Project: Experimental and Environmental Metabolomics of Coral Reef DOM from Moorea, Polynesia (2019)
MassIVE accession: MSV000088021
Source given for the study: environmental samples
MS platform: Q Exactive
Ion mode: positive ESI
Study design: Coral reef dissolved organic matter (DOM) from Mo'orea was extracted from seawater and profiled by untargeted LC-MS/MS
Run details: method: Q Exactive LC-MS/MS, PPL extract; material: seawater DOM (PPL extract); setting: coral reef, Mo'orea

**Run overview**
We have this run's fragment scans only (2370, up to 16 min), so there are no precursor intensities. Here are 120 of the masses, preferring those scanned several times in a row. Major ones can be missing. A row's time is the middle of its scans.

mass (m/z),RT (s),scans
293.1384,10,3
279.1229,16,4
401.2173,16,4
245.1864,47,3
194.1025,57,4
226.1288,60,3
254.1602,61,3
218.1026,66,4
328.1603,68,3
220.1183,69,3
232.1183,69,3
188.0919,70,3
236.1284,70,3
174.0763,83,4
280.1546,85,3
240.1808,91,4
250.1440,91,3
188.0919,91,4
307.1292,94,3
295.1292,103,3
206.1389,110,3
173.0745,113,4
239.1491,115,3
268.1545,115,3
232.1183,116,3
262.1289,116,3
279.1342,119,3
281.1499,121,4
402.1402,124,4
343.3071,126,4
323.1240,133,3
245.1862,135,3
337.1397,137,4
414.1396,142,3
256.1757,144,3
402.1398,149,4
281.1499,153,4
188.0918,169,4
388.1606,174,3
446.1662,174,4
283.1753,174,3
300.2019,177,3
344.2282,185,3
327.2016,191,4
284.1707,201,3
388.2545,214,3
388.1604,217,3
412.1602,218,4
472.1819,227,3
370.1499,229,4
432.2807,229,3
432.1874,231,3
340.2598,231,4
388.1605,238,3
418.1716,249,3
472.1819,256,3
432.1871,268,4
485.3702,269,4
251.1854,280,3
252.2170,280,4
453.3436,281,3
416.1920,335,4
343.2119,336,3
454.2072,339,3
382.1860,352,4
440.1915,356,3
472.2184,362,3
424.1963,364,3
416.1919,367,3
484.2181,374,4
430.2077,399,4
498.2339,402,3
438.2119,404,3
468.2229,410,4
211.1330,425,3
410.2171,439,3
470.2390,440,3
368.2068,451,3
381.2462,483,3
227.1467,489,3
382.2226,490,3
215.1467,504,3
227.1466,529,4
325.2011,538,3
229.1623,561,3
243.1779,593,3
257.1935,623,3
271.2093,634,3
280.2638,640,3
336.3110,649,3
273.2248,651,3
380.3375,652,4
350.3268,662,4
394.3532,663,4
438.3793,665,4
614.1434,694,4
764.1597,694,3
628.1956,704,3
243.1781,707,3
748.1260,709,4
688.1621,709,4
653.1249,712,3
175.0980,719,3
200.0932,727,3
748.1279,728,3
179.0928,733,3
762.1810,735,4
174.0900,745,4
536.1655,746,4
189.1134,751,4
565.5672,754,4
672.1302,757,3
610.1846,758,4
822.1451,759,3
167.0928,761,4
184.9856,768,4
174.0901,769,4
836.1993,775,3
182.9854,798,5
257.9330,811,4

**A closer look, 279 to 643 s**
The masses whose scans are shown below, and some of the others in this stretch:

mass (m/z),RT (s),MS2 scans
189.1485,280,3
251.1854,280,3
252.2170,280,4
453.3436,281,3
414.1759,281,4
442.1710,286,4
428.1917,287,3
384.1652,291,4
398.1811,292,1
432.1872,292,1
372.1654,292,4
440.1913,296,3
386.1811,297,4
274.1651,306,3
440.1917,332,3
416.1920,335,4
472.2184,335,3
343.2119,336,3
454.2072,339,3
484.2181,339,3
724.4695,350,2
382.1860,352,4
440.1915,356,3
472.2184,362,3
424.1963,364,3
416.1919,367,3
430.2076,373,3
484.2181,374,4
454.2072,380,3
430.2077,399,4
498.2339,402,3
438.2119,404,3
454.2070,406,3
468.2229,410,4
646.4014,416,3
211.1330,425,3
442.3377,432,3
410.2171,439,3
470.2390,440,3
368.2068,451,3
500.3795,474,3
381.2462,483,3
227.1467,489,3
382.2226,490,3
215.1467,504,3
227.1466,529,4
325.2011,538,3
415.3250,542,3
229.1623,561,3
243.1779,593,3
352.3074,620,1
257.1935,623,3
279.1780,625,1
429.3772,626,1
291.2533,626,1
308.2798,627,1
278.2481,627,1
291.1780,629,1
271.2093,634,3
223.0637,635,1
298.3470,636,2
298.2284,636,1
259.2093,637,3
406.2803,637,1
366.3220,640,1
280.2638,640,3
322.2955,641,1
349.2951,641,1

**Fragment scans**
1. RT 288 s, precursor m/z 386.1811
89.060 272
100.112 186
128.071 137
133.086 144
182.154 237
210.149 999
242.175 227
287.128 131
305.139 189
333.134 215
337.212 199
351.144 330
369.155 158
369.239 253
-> Ion formula C18H28NO8+; adduct and structure open. (p = 1.00).
Peak assignments:
- 89.060: C4H9O2+
- 133.086: C6H13O3+
- 182.154: C11H20NO+
- 210.149: C12H20NO2+
- 242.175: C13H24NO3+
- 287.128: C17H19O4+
- 305.139: C17H21O5+
- 333.134: C18H21O6+ loss of 2 H2O + NH3
- 351.144: C18H23O7+ loss of H2O + NH3
- 369.155: C18H25O8+ loss of NH3

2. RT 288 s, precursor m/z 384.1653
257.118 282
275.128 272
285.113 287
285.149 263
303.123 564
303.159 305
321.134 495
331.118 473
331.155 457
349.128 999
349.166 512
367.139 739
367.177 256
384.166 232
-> Ion formula C18H26NO8+; adduct and structure open. (p = 1.00).
Peak assignments:
- 257.118: C16H17O3+
- 275.128: C16H19O4+
- 285.113: C17H17O4+
- 303.123: C17H19O5+
- 321.134: C17H21O6+ loss of CH5NO2
- 331.118: C18H19O6+ loss of 2 H2O + NH3
- 349.128: C18H21O7+ loss of H2O + NH3
- 367.139: C18H23O8+ loss of NH3
- 384.166: C18H26NO8+ (precursor)

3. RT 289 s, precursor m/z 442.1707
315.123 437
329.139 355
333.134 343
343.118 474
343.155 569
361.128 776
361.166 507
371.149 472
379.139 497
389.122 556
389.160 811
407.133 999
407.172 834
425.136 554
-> Ion C20H28NO10+, likely [M+NH4]+ of C20H24O10; structure open. (p = 0.95).
Peak assignments:
- 315.123: C18H19O5+
- 329.139: C19H21O5+
- 333.134: C18H21O6+
- 343.118: C19H19O6+
- 361.128: C19H21O7+
- 379.139: C19H23O8+ loss of CH5NO2
- 389.122: C20H21O8+ loss of 2 H2O + NH3
- 407.133: C20H23O9+ loss of H2O + NH3

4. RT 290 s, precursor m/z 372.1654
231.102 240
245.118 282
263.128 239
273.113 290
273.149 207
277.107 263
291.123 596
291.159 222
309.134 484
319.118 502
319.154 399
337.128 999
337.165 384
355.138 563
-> Ion C17H26NO8+, likely [M+NH4]+ of C17H22O8; structure open. (p = 0.97).
Peak assignments:
- 231.102: C14H15O3+
- 245.118: C15H17O3+
- 263.128: C15H19O4+
- 273.113: C16H17O4+
- 277.107: C15H17O5+
- 291.123: C16H19O5+
- 309.134: C16H21O6+ loss of CH5NO2
- 319.118: C17H19O6+ loss of 2 H2O + NH3
- 337.128: C17H21O7+ loss of H2O + NH3
- 355.138: C17H23O8+ loss of NH3

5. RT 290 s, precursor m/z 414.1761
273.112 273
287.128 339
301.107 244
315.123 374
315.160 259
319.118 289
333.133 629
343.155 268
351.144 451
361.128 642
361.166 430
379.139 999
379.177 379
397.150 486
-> Ion C19H28NO9+, likely [M+NH4]+ of C19H24O9; structure open. (p = 0.97).
Peak assignments:
- 273.112: C16H17O4+
- 287.128: C17H19O4+
- 301.107: C17H17O5+
- 315.123: C18H19O5+
- 319.118: C17H19O6+
- 333.133: C18H21O6+
- 351.144: C18H23O7+ loss of CH5NO2
- 361.128: C19H21O7+ loss of 2 H2O + NH3
- 379.139: C19H23O8+ loss of H2O + NH3
- 397.150: C19H25O9+ loss of NH3

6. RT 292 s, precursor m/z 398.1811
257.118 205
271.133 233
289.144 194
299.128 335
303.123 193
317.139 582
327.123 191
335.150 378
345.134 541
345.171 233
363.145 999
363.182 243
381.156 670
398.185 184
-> Ion C19H28NO8+, likely [M+NH4]+ of C19H24O8; structure open. (p = 0.99).
Peak assignments:
- 257.118: C16H17O3+
- 271.133: C17H19O3+
- 289.144: C17H21O4+
- 299.128: C18H19O4+
- 303.123: C17H19O5+
- 317.139: C18H21O5+
- 327.123: C19H19O5+
- 335.150: C18H23O6+ loss of CH5NO2
- 345.134: C19H21O6+ loss of 2 H2O + NH3
- 363.145: C19H23O7+ loss of H2O + NH3
- 381.156: C19H25O8+ loss of NH3
- 398.185: C19H28NO8+ (precursor)

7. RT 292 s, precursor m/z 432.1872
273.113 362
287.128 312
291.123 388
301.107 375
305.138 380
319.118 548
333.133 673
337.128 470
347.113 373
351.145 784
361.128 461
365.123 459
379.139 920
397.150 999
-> Ion C19H30NO10+, likely [M+NH4]+ of C19H26O10; structure open. (p = 0.93).
Peak assignments:
- 273.113: C16H17O4+
- 287.128: C17H19O4+
- 291.123: C16H19O5+
- 301.107: C17H17O5+
- 305.138: C17H21O5+
- 319.118: C17H19O6+
- 333.133: C18H21O6+
- 337.128: C17H21O7+
- 347.113: C18H19O7+
- 351.145: C18H23O7+
- 361.128: C19H21O7+
- 365.123: C18H21O8+
- 379.139: C19H23O8+ loss of 2 H2O + NH3
- 397.150: C19H25O9+ loss of H2O + NH3

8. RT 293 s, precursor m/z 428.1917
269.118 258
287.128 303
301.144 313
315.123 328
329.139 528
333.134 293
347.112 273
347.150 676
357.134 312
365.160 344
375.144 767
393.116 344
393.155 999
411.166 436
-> Ion C20H30NO9+, likely [M+NH4]+ of C20H26O9; structure open. (p = 0.99).
Peak assignments:
- 269.118: C17H17O3+
- 287.128: C17H19O4+
- 301.144: C18H21O4+
- 315.123: C18H19O5+
- 329.139: C19H21O5+
- 333.134: C18H21O6+
- 347.112: C18H19O7+
- 347.150: C19H23O6+
- 357.134: C20H21O6+
- 365.160: C19H25O7+ loss of CH5NO2
- 375.144: C20H23O7+ loss of 2 H2O + NH3
- 393.155: C20H25O8+ loss of H2O + NH3
- 411.166: C20H27O9+ loss of NH3

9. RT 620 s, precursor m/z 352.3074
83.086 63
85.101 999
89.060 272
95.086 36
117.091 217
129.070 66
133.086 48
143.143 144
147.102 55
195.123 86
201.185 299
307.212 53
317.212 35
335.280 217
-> Low-mass fragments fit 147.102 C7H15O3+, 143.143 C9H19O+, 129.070 C10H9+, 117.091 C6H13O2+, 89.060 C4H9O2+, 85.101 C6H13+, 83.086 C6H11+. Formula: undetermined. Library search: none.

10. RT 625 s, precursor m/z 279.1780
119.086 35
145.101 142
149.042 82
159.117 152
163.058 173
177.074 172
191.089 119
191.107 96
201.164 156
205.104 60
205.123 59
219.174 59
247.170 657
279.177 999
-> Ion formula probably C17H27OS+. A better scan would help confirm this. (p = 0.80).
Peak assignments:
- 119.086: C9H11+
- 145.101: C11H13+
- 149.042: C9H9S+
- 159.117: C12H15+
- 163.058: C10H11S+
- 177.074: C11H13S+
- 191.089: C12H15S+ loss of C5H12O
- 201.164: C15H21+ loss of C2H6OS
- 205.104: C13H17S+ loss of C4H10O
- 219.174: C15H23O+ loss of C2H4S
- 279.177: C17H27OS+ (precursor)

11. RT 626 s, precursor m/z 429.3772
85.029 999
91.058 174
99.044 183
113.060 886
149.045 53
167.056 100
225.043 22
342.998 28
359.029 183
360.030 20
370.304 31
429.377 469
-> Low-mass fragments fit 113.060 C6H9O2+, 99.044 C5H7O2+, 85.029 C4H5O2+. Formula: undetermined. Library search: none.

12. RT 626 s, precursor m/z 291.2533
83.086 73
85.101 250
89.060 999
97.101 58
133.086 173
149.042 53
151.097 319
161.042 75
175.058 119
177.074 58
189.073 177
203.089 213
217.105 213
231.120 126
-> [M+H]+ of C16H34O4; a weak lead is 2-[2-(2-decoxyethoxy)ethoxy]ethanol, CCCCCCCCCCOCCOCCOCCO or something close to it. (p = 0.54). Class: Organooxygen compounds.
Peak assignments:
- 83.086: C6H11+
- 85.101: C6H13+
- 97.101: C7H13+
- 151.097: C6H15O4+

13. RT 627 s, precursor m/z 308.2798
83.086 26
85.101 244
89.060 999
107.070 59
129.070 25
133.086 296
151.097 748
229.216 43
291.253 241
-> Elutes with scan 12, and the two masses fit one molecule, C16H34O4, as [M+H]+ there and [M+NH4]+ here. [M+NH4]+ of C16H34O4; a weak lead is 2-[2-(2-decoxyethoxy)ethoxy]ethanol, CCCCCCCCCCOCCOCCOCCO or something close to it. (p = 0.56). Class: Organooxygen compounds.
Peak assignments:
- 85.101: C6H13+
- 107.070: C4H11O3+
- 151.097: C6H15O4+
- 229.216: C14H29O2+
- 291.253: C16H35O4+ loss of NH3

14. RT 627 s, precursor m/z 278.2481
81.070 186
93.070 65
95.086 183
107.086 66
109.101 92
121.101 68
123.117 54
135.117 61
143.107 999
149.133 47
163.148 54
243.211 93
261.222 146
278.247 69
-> Ion formula C18H32NO+; adduct and structure open.

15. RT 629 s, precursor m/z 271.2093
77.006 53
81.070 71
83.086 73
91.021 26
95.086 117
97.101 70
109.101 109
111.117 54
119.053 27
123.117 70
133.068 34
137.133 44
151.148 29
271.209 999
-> Ion C16H31OS+, likely [M+H]+ of C16H30OS; structure open. (p = 0.88).
Peak assignments:
- 77.006: C2H5OS+
- 81.070: C6H9+
- 83.086: C6H11+
- 91.021: C3H7OS+
- 95.086: C7H11+
- 97.101: C7H13+
- 109.101: C8H13+
- 111.117: C8H15+
- 119.053: C5H11OS+
- 123.117: C9H15+
- 133.068: C6H13OS+
- 137.133: C10H17+
- 151.148: C11H19+
- 271.209: C16H31OS+ (precursor)

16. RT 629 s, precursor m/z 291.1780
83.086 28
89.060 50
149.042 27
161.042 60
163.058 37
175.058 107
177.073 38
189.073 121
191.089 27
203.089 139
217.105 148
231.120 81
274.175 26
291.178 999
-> Ion formula probably C18H27OS+. (p = 0.90).
Peak assignments:
- 83.086: C6H11+
- 149.042: C9H9S+
- 161.042: C10H9S+
- 163.058: C10H11S+
- 175.058: C11H11S+
- 177.073: C11H13S+
- 189.073: C12H13S+
- 191.089: C12H15S+
- 203.089: C13H15S+ loss of C5H12O
- 217.105: C14H17S+ loss of C4H10O
- 231.120: C15H19S+ loss of C3H8O
- 274.175: C18H26S+•
- 291.178: C18H27OS+ (precursor)

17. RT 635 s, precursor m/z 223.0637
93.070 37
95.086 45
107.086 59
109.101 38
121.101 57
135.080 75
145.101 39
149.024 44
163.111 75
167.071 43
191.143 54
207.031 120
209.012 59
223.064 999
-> Low-mass fragments fit 135.080 C9H11O+, 107.086 C8H11+, 95.086 C7H11+, 93.070 C7H9+. Formula: undetermined. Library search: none.

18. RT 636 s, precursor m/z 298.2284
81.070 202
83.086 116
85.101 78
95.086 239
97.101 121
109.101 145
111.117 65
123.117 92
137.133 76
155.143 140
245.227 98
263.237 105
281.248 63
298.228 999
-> Low-mass fragments fit 137.133 C10H17+, 123.117 C9H15+, 111.117 C8H15+, 109.101 C8H13+, 97.101 C7H13+, 95.086 C7H11+, 85.101 C6H13+, 83.086 C6H11+, 81.070 C6H9+. Formula: undetermined. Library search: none.

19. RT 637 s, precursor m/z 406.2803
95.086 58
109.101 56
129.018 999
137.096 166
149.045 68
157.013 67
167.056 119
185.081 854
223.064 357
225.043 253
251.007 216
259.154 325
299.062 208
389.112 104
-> [M+NH4]+ of C20H36O7; a weak lead is CCCCCCOC(=O)C(O)(CC(=O)OCCCC)CC(=O)OCCCC or something close to it. (p = 0.53). Class: Carboxylic acids and derivatives.
Peak assignments:
- 95.086: C7H11+
- 109.101: C8H13+
- 129.018: C5H5O4+
- 137.096: C9H13O+
- 149.045: C5H9O5+
- 157.013: C6H5O5+
- 167.056: C5H11O6+
- 185.081: C9H13O4+
- 259.154: C13H23O5+
Chance of each structure for C20H36O7 [M+NH4]+:
- 0.25 CCCCCCOC(=O)C(O)(CC(=O)OCCCC)CC(=O)OCCCC
- 0.10 CCCCCCOC(=O)CC(O)(CC(=O)OCCCC)C(=O)OCCCC (in silico)
- 0.65 not listed

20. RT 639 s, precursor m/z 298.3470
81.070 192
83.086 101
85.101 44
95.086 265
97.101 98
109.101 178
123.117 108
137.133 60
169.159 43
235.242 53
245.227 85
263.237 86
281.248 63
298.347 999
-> Ion formula probably C20H44N+.

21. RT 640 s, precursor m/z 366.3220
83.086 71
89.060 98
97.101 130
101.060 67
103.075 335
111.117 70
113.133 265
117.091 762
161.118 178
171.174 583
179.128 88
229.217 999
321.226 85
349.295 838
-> Mass differences fit NH3 to 349.295. Low-mass fragments fit 161.118 C8H17O3+, 117.091 C6H13O2+, 113.133 C8H17+, 111.117 C8H15+, 103.075 C5H11O2+, 101.060 C5H9O2+, 97.101 C7H13+, 89.060 C4H9O2+, 83.086 C6H11+. Formula: undetermined. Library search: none.

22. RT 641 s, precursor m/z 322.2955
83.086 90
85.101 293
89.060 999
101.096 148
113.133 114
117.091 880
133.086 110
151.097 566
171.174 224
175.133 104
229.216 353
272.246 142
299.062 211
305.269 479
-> [M+NH4]+ of C17H36O4; a weak lead is 2-[2-(2-undecoxyethoxy)ethoxy]ethanol, CCCCCCCCCCCOCCOCCOCCO or something close to it. (p = 0.51). Class: Organooxygen compounds.
Peak assignments:
- 83.086: C6H11+
- 85.101: C6H13+
- 101.096: C6H13O+
- 113.133: C8H17+
- 117.091: C6H13O2+
- 151.097: C6H15O4+
- 171.174: C11H23O+
- 175.133: C9H19O3+
- 229.216: C14H29O2+
- 305.269: C17H37O4+ loss of NH3
Chance of each structure for C17H36O4 [M+NH4]+:
- 0.21 2-[2-(2-undecoxyethoxy)ethoxy]ethanol, CCCCCCCCCCCOCCOCCOCCO
- 0.04 2-[2-[2-(4-methyldecoxy)ethoxy]ethoxy]ethanol, CCCCCCC(C)CCCOCCOCCOCCO
- 0.75 not listed

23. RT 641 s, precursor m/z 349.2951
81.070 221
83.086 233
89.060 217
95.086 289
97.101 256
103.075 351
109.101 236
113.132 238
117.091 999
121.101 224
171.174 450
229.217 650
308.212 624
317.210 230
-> Ion C19H41O5+, likely [M+H]+ of C19H40O5; structure open. (p = 0.92). Class: Organooxygen compounds. A better scan would help confirm this.
Peak assignments:
- 81.070: C6H9+
- 83.086: C6H11+
- 95.086: C7H11+
- 97.101: C7H13+
- 103.075: C5H11O2+
- 109.101: C8H13+
- 113.132: C8H17+
- 117.091: C6H13O2+
- 121.101: C9H13+
- 171.174: C11H23O+
- 229.217: C14H29O2+
Chance of each structure for C19H40O5 [M+H]+:
- 0.07 CCCCCCCCCCOCCOCCOCCOCC(C)O (in silico)
- 0.03 CCCCCCCCCCOCC(C)OCCOCCOCCO (in silico)
- 0.90 not listed

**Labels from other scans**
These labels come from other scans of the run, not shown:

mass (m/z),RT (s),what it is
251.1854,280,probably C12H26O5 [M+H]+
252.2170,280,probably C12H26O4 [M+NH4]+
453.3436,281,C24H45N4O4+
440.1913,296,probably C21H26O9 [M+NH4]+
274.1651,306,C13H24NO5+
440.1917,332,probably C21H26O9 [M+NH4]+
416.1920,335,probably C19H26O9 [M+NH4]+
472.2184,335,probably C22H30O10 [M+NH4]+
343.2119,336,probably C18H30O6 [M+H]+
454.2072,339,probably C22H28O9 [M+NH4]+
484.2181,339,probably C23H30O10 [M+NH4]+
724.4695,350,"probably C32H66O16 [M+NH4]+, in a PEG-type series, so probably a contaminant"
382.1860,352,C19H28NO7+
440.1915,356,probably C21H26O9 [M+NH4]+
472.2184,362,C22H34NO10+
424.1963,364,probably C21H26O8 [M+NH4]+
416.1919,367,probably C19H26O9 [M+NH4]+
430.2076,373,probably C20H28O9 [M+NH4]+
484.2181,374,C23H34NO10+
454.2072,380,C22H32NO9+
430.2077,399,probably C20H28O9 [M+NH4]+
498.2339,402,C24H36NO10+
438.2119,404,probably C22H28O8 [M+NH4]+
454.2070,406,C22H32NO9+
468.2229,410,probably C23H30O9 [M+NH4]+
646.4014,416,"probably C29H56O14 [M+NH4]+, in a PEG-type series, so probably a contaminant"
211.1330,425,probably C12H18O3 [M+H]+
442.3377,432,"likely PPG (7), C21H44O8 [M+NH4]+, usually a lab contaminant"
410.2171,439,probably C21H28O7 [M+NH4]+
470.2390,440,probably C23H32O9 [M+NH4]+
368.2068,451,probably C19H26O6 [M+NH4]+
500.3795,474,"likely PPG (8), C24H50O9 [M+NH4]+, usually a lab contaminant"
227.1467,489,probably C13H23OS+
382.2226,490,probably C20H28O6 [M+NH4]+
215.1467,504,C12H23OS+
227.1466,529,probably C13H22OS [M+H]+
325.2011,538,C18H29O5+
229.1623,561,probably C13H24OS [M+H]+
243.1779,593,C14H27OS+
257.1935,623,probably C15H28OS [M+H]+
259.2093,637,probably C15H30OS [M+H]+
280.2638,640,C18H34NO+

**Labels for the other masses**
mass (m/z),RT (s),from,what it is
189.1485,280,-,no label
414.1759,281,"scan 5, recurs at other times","probably C19H24O9 [M+NH4]+ (perhaps background, or a peak's tail)"
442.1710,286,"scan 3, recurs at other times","probably C20H24O10 [M+NH4]+ (perhaps background, or a peak's tail)"
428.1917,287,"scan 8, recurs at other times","probably C20H26O9 [M+NH4]+ (perhaps background, or a peak's tail)"
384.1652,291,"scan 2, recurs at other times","C18H26NO8+ (perhaps background, or a peak's tail)"
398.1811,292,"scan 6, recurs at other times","probably C19H24O8 [M+NH4]+ (perhaps background, or a peak's tail)"
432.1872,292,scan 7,probably C19H26O10 [M+NH4]+
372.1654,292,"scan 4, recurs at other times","probably C17H22O8 [M+NH4]+ (perhaps background, or a peak's tail)"
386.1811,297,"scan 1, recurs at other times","C18H28NO8+ (perhaps background, or a peak's tail)"
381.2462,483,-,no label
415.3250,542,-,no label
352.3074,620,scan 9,no label
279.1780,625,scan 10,tentatively C17H27OS+
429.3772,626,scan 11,no label
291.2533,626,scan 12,"tentatively 2-[2-(2-decoxyethoxy)ethoxy]ethanol or an isomer, C16H34O4 [M+H]+, usually a lab contaminant"
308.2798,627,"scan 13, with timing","probably [M+NH4]+ of the molecule that gives 291.2533 (tentatively 2-[2-(2-decoxyethoxy)ethoxy]ethanol or an isomer), usually a lab contaminant"
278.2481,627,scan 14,probably C18H32NO+
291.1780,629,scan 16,tentatively C18H27OS+
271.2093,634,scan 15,probably C16H30OS [M+H]+
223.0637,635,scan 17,no label
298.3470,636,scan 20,tentatively C20H44N+
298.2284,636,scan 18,no label
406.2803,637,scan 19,"tentatively CCCCCCOC(=O)C(O)(CC(=O)OCCCC)CC(=O)OCCCC or an isomer, C20H36O7 [M+NH4]+, usually a lab contaminant"
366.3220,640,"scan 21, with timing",probably [M+NH4]+ of the molecule that gives 349.2951 (C19H40O5)
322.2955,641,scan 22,"tentatively 2-[2-(2-undecoxyethoxy)ethoxy]ethanol or an isomer, C17H36O4 [M+NH4]+, usually a lab contaminant"
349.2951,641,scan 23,probably C19H40O5 [M+H]+

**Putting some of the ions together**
- At 626 s, 2 masses probably come from one molecule, tentatively 2-[2-(2-decoxyethoxy)ethoxy]ethanol or an isomer (C16H34O4), usually a lab contaminant: 291.2533 [M+H]+ and 308.2798 [M+NH4]+.
- At 641 s, 2 masses probably come from one molecule, C19H40O5: 349.2951 [M+H]+ and 366.3220 [M+NH4]+.